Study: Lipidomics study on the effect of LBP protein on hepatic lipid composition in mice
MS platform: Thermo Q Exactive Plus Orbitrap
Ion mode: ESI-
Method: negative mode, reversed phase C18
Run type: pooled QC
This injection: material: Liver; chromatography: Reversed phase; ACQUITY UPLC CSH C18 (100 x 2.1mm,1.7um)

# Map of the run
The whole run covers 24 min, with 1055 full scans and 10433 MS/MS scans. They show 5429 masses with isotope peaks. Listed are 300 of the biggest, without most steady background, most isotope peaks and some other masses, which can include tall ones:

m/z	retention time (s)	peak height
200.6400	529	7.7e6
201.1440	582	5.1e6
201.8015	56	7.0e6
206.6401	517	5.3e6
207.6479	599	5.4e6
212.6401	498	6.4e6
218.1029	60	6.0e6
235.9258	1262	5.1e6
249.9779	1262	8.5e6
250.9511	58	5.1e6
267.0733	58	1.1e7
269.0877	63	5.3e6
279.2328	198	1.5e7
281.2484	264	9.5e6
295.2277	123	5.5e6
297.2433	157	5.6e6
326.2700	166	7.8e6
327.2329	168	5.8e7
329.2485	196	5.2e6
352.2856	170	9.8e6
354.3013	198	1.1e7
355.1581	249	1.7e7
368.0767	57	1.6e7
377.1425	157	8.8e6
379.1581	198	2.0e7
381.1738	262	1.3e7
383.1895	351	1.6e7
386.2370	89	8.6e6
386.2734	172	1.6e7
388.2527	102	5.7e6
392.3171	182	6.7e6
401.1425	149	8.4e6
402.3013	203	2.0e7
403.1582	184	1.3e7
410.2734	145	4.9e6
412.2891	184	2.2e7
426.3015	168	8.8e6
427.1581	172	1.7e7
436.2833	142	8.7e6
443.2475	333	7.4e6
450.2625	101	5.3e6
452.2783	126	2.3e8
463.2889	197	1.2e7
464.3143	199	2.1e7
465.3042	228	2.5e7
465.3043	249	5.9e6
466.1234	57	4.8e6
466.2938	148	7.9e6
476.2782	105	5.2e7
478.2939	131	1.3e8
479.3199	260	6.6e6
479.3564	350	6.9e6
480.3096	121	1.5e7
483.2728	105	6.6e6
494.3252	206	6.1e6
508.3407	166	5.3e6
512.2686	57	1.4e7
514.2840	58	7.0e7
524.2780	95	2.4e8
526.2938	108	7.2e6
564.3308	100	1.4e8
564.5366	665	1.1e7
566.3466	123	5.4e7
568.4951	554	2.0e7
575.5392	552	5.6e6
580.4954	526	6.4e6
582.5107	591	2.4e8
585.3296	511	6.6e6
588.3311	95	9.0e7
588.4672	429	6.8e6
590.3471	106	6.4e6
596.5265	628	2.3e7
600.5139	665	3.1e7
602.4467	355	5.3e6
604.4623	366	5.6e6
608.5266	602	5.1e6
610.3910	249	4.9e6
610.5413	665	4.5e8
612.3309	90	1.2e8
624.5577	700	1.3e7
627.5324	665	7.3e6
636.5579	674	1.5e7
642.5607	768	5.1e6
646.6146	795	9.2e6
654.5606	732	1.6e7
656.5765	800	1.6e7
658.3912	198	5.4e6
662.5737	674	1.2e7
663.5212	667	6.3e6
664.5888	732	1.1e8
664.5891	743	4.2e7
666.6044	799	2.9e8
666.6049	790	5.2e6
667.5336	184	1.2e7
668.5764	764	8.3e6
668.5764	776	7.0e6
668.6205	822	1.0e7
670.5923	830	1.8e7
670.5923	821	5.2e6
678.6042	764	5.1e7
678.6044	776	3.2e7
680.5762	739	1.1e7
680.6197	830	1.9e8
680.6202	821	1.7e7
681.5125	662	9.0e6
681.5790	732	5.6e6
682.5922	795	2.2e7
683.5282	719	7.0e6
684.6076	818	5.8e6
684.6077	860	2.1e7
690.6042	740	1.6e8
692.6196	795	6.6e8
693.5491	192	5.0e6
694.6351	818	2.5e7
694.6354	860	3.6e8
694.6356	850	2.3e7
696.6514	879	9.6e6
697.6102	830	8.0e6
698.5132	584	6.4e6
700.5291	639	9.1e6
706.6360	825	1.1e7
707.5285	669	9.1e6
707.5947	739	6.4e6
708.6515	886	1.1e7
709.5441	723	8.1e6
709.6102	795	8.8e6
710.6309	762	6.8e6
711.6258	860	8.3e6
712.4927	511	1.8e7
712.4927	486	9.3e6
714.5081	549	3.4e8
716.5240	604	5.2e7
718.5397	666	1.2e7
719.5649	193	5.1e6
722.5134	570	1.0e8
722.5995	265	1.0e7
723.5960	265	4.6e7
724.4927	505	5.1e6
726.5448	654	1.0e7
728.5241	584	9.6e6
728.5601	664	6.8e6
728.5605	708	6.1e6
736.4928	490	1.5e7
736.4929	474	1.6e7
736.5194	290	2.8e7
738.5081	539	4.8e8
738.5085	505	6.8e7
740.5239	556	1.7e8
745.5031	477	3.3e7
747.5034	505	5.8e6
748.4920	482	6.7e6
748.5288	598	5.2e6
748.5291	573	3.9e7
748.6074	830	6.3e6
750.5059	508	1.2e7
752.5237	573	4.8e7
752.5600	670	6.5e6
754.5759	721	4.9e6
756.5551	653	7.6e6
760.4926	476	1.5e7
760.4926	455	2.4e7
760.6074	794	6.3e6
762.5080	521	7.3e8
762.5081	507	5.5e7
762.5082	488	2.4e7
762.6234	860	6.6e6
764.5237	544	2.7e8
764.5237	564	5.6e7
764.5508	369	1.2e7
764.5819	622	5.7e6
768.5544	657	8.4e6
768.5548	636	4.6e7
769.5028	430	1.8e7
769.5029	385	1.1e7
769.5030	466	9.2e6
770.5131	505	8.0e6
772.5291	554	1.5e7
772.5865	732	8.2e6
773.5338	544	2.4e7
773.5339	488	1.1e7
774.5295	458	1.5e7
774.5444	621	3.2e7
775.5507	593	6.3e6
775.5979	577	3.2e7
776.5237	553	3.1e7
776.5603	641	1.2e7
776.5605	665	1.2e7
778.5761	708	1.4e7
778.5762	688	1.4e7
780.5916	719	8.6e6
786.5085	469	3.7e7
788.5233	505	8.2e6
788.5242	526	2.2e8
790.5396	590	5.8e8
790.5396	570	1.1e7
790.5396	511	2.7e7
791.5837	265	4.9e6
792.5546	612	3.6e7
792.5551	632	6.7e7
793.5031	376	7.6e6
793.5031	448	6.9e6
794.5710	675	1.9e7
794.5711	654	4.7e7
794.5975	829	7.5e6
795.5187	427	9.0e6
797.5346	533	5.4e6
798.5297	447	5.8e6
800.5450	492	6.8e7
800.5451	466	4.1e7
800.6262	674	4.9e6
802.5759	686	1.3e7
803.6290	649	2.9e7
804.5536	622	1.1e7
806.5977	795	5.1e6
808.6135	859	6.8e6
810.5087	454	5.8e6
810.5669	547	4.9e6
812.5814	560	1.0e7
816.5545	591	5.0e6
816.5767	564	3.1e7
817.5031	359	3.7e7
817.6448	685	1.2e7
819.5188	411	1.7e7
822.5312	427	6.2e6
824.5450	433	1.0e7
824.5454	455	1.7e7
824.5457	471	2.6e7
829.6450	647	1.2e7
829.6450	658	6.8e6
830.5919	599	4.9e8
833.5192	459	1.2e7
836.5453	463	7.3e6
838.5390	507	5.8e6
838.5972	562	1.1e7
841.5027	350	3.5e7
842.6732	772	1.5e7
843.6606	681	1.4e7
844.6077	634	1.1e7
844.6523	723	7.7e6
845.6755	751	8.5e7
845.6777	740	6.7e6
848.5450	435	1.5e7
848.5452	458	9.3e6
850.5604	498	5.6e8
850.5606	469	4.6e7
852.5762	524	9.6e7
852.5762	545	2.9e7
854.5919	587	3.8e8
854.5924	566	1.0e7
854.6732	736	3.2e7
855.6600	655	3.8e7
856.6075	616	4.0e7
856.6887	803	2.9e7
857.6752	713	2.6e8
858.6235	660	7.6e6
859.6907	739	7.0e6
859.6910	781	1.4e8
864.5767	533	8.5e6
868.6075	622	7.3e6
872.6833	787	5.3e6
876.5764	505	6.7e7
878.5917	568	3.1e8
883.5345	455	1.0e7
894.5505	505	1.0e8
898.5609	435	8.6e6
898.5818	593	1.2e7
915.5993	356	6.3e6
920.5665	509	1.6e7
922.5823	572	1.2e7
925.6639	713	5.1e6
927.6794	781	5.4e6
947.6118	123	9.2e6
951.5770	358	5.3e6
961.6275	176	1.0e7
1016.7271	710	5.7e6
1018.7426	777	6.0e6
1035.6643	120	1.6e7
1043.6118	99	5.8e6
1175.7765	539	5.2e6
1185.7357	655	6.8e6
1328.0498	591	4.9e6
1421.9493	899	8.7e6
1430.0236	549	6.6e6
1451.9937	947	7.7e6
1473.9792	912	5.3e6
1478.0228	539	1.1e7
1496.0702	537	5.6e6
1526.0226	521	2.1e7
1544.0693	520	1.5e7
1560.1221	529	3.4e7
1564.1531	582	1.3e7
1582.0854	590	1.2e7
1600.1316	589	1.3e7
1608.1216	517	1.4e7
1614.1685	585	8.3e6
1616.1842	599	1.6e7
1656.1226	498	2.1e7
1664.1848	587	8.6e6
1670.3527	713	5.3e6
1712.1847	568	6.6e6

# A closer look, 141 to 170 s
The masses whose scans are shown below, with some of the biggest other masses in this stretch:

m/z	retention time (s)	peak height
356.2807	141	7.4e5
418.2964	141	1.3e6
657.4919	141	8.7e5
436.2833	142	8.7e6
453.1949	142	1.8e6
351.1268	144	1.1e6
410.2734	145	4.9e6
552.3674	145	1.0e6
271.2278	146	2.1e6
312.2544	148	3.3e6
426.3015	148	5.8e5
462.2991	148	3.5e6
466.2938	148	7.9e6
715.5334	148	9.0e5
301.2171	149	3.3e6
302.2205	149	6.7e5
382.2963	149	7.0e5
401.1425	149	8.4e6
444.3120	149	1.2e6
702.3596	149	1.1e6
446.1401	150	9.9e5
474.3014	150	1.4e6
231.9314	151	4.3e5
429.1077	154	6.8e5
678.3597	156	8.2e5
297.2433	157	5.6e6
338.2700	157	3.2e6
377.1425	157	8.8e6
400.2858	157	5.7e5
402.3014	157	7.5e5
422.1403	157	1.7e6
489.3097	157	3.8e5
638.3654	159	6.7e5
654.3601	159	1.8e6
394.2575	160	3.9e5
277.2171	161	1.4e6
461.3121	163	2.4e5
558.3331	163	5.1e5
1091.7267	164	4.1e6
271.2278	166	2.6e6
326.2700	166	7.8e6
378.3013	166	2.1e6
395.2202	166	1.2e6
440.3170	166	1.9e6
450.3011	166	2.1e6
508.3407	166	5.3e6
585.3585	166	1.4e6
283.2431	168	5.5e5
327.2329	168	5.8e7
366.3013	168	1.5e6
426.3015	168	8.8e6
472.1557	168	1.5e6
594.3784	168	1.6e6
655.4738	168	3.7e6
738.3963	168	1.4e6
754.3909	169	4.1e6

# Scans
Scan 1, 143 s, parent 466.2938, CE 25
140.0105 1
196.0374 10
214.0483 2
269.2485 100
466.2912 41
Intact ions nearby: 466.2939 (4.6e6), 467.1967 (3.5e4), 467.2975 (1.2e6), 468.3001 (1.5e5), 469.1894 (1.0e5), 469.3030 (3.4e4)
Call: A weak lead: LPE 17:0, C22H46NO7P, [M-H]-. Estimated probability 0.63.

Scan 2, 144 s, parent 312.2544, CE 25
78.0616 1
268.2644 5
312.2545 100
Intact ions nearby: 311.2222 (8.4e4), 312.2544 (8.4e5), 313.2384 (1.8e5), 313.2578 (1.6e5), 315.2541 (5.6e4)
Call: Losses from the precursor: CO2 to 268.2644. Tentatively N-palmitoylglycine, CCCCCCCCCCCCCCCC(=O)NCC(=O)O or a related isomer (C18H35NO3, [M-H]-). Estimated probability 0.58. Class: Carboxylic acids and derivatives.
Structure candidates for C18H35NO3 [M-H]-, most likely first: N-palmitoylglycine, CCCCCCCCCCCCCCCC(=O)NCC(=O)O (0.21) | something else (0.79)

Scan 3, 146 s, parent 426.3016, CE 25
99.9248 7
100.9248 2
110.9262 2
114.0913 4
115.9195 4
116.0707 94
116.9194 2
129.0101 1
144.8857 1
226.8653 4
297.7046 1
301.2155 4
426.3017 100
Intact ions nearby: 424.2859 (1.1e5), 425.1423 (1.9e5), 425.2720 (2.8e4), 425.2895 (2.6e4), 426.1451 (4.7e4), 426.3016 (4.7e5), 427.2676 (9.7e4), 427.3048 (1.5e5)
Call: A weak lead: FA 18:1 amide of tyrosine, C27H43NO4, [M-H-H2O]-. This ion alone may not settle the call. Estimated probability 0.56.

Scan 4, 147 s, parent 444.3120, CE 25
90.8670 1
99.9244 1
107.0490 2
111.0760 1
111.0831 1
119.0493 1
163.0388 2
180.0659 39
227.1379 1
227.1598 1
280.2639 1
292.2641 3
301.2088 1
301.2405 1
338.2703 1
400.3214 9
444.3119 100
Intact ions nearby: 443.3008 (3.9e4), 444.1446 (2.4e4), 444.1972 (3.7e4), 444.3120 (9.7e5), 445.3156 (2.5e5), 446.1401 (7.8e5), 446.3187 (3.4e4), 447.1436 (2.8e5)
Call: Losses from the precursor: CO2 to 400.3214. A weak lead: FA 18:1 amide of tyrosine, C27H43NO4, [M-H]-. Estimated probability 0.63.

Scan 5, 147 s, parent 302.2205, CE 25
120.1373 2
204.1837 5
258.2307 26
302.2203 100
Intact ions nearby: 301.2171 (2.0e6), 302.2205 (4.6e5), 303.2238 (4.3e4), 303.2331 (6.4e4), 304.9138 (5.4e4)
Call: Losses from the precursor: CO2 to 258.2307. Ion formula probably C20H29O2-. What was isolated is the M+1 isotope of that ion.

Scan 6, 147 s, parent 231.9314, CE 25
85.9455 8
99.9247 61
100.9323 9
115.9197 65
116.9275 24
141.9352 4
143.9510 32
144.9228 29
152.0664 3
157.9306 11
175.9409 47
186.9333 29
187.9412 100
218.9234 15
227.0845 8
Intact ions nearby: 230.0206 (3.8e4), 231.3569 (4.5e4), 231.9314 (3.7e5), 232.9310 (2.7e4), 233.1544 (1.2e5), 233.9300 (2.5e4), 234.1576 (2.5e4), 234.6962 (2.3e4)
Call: Likely inorganic or metal-containing ion. Estimated probability 0.80.

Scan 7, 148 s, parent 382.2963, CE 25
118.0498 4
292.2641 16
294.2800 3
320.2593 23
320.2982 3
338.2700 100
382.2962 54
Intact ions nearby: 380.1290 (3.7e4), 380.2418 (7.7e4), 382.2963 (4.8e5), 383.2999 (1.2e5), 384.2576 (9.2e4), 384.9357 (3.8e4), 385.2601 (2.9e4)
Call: A weak lead: FA 18:1 amide of threonine, C22H41NO4, [M-H]-. Estimated probability 0.69.

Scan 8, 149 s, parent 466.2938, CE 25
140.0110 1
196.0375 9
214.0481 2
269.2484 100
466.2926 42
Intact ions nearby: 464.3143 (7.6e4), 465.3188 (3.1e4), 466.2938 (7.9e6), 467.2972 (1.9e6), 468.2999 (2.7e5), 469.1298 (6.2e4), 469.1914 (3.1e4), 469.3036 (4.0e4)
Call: Elutes with scan 4, and the two masses fit one molecule, C27H43NO4, as [M-H]- there and [M+Na-2H]- here. Without that clue: A weak lead: LPE 17:0, C22H46NO7P, [M-H]-. Estimated probability 0.63.

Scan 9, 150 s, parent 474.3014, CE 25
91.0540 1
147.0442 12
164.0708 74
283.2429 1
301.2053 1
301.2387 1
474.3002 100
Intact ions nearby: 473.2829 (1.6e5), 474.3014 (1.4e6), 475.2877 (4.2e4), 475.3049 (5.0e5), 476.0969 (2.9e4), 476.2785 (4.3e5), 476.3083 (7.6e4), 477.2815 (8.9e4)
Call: Likely the lipid FA 22:6 amide of phenylalanine (C31H41NO3, [M-H]-). Estimated probability 0.81.

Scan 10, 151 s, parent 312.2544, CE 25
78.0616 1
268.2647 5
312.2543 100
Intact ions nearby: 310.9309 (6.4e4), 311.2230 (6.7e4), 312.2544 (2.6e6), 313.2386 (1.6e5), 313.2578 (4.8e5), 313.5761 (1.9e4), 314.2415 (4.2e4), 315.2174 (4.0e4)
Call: Losses from the precursor: CO2 to 268.2647. Tentatively N-palmitoylglycine, CCCCCCCCCCCCCCCC(=O)NCC(=O)O or a related isomer (C18H35NO3, [M-H]-). Estimated probability 0.68.
Structure candidates for C18H35NO3 [M-H]-, most likely first: N-palmitoylglycine, CCCCCCCCCCCCCCCC(=O)NCC(=O)O (0.21) | something else (0.79)

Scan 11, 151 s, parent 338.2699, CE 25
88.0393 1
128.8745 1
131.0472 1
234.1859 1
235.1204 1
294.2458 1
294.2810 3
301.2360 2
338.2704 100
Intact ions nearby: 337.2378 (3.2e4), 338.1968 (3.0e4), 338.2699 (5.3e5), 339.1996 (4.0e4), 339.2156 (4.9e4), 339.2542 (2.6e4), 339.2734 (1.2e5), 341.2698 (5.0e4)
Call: Ion formula probably C20H36NO3-.

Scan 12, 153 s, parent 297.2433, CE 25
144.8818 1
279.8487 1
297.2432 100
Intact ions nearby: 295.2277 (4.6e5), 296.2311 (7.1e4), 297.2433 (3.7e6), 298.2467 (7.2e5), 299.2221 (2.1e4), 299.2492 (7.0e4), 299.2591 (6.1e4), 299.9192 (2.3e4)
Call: Ion formula probably C18H33O3-. This scan alone may not settle the call.

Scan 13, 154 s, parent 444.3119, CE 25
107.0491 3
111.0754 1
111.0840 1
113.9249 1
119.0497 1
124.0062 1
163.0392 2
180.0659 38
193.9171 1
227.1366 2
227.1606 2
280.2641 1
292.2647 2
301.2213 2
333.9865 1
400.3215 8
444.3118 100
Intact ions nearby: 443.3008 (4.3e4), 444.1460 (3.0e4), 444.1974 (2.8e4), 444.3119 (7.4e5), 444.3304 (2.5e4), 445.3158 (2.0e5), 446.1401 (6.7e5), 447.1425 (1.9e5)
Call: Losses from the precursor: CO2 to 400.3215. A weak lead: FA 18:1 amide of tyrosine, C27H43NO4, [M-H]-. Estimated probability 0.63.

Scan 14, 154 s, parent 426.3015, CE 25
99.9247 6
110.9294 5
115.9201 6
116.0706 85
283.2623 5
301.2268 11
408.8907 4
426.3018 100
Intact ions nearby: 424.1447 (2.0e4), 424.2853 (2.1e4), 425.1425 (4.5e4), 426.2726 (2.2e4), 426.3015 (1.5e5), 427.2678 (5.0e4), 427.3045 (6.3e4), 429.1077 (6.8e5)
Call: Ion formula C27H40NO3-; adduct and structure open. This scan alone may not settle the call.

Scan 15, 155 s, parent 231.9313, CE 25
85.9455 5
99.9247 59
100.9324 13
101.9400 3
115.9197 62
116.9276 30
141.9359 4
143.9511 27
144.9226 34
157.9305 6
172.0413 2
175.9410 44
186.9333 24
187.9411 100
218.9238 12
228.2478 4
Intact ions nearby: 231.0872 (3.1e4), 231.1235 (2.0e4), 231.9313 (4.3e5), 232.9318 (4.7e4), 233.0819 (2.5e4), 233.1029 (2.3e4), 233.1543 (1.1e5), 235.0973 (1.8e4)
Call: Likely inorganic or metal-containing ion. Estimated probability 0.80.

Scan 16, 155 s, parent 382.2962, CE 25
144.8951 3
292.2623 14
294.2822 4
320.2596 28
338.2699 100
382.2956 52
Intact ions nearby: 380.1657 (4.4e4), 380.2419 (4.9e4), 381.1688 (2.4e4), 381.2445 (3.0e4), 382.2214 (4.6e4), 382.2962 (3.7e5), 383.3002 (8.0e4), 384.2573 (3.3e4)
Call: A weak lead: FA 18:1 amide of threonine, C22H41NO4, [M-H]-. Estimated probability 0.69.

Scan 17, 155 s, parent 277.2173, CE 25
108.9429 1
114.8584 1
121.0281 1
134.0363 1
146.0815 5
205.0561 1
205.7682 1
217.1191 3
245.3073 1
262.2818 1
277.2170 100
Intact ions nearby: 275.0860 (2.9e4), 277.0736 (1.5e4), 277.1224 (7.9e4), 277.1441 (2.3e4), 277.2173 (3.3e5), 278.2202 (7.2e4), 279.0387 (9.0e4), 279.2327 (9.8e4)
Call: Ion formula probably C18H29O2-. This scan alone may not settle the call.

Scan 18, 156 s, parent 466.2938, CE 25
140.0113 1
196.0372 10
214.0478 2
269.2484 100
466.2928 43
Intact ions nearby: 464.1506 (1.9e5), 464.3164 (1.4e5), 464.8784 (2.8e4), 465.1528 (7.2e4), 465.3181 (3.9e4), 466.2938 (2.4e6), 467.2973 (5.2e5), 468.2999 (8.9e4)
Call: Comes out with scan 4, and the two masses fit one molecule, C27H43NO4, as [M-H]- there and [M+Na-2H]- here. Without that clue: A weak lead: LPE 17:0, C22H46NO7P, [M-H]-. Estimated probability 0.63.

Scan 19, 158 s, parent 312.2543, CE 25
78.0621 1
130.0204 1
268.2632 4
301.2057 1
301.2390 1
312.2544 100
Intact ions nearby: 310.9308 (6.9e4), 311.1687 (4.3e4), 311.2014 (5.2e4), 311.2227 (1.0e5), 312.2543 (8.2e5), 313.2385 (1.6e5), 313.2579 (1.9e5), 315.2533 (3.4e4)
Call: Losses from the precursor: CO2 to 268.2632. Ion formula C18H34NO3-; adduct and structure open.

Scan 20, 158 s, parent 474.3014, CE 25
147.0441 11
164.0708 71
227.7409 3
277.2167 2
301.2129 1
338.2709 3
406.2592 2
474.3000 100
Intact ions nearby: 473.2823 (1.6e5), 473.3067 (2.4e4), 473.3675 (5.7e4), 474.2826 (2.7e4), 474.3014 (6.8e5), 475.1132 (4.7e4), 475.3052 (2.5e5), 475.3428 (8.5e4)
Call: Likely the lipid FA 22:6 amide of phenylalanine (C31H41NO3, [M-H]-). Estimated probability 0.86.

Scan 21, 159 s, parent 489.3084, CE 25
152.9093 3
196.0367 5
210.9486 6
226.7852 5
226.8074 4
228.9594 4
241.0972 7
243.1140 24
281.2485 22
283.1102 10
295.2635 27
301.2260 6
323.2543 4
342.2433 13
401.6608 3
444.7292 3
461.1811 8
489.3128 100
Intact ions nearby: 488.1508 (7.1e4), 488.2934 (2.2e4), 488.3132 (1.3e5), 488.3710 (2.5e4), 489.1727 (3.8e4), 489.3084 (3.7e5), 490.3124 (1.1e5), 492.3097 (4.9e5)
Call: Formula candidates: C26H41N4O5- 0.19. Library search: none.

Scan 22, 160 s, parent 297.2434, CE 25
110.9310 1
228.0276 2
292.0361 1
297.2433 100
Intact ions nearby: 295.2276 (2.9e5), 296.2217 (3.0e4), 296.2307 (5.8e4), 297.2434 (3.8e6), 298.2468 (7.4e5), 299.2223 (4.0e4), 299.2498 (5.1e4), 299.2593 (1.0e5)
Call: Ion formula probably C18H33O3-. May be an in-source fragment.

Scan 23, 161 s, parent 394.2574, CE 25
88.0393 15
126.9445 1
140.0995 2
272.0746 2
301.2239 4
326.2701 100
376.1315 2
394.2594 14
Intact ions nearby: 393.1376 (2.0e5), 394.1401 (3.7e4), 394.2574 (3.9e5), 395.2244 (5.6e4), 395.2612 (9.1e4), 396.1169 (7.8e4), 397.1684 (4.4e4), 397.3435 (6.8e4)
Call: Tentatively Ala-C16:0, CCCCCCCCCCCCCCCC(=O)NC(C)C(=O)O or a related isomer (C19H37NO3, [M-H+HCOONa]-). This ion alone may not settle the call. Estimated probability 0.66.

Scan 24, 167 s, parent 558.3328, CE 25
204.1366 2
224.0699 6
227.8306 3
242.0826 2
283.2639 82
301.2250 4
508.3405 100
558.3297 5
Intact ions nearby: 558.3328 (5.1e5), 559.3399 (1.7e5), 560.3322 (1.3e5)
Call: Ion formula C26H54ClNO7P-; adduct and structure open.

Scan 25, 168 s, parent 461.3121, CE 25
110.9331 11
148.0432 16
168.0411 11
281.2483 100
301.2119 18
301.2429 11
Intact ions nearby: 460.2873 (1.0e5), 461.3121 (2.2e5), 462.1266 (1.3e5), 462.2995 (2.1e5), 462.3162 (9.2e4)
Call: Losses from the precursor: C6H12O6 to 281.2483. Formula candidates: C24H45O8- 0.19. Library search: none.

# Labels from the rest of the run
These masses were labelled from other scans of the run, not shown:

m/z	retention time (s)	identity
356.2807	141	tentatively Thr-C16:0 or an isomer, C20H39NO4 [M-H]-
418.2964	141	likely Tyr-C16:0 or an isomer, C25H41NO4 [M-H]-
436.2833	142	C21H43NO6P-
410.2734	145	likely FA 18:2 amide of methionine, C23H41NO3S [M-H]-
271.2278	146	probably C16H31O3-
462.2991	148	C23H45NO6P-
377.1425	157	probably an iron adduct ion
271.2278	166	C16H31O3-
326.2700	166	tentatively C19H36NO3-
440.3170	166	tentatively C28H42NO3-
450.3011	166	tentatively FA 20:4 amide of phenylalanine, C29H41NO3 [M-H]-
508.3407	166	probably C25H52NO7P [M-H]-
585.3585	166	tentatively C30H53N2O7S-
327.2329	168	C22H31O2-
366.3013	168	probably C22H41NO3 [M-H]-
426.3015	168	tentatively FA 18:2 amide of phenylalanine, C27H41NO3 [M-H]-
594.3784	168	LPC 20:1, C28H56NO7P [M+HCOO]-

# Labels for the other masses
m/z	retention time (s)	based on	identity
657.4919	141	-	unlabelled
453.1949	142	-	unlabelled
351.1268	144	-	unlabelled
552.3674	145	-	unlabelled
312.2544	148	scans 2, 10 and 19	tentatively N-palmitoylglycine or an isomer, C18H35NO3 [M-H]-
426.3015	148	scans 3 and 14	tentatively FA 18:1 amide of tyrosine, C27H43NO4 [M-H-H2O]-
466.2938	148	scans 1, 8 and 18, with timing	tentatively LPE 17:0, C22H46NO7P [M-H]-, though it may just be [M+Na-2H]- of the molecule that gives 444.3120 (tentatively FA 18:1 amide of tyrosine)
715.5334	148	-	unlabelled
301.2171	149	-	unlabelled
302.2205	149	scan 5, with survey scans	probably an isotope peak of 301.2171
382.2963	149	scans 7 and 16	tentatively FA 18:1 amide of threonine, C22H41NO4 [M-H]-
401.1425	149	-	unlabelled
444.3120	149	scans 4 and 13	tentatively FA 18:1 amide of tyrosine, C27H43NO4 [M-H]-
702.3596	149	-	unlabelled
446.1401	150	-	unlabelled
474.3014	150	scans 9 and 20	likely FA 22:6 amide of phenylalanine, C31H41NO3 [M-H]-
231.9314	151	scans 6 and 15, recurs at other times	probably an inorganic or metal-containing ion (perhaps background, or a peak's tail)
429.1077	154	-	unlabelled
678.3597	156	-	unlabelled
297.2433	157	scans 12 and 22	tentatively C18H33O3-
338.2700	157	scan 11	tentatively C20H36NO3-
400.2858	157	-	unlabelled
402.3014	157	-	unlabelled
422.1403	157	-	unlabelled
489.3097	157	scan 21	unlabelled
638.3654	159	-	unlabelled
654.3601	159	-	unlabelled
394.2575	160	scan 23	tentatively Ala-C16:0 or an isomer, C19H37NO3 [M-H+HCOONa]-
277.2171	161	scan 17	tentatively C18H29O2-
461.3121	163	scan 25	unlabelled
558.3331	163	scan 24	probably C26H54ClNO7P-
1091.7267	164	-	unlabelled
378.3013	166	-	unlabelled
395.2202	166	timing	probably [M-H+HCOONa]- of the molecule that gives 327.2329 (C22H32O2)
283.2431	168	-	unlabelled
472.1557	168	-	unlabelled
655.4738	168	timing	probably [2M-H]- of the molecule that gives 327.2329 (C22H32O2)
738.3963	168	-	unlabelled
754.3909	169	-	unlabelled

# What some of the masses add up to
- At 168 s, 3 masses probably come from one molecule, C22H32O2: 327.2329 [M-H]-, 395.2202 [M-H+HCOONa]- and 655.4738 [2M-H]-.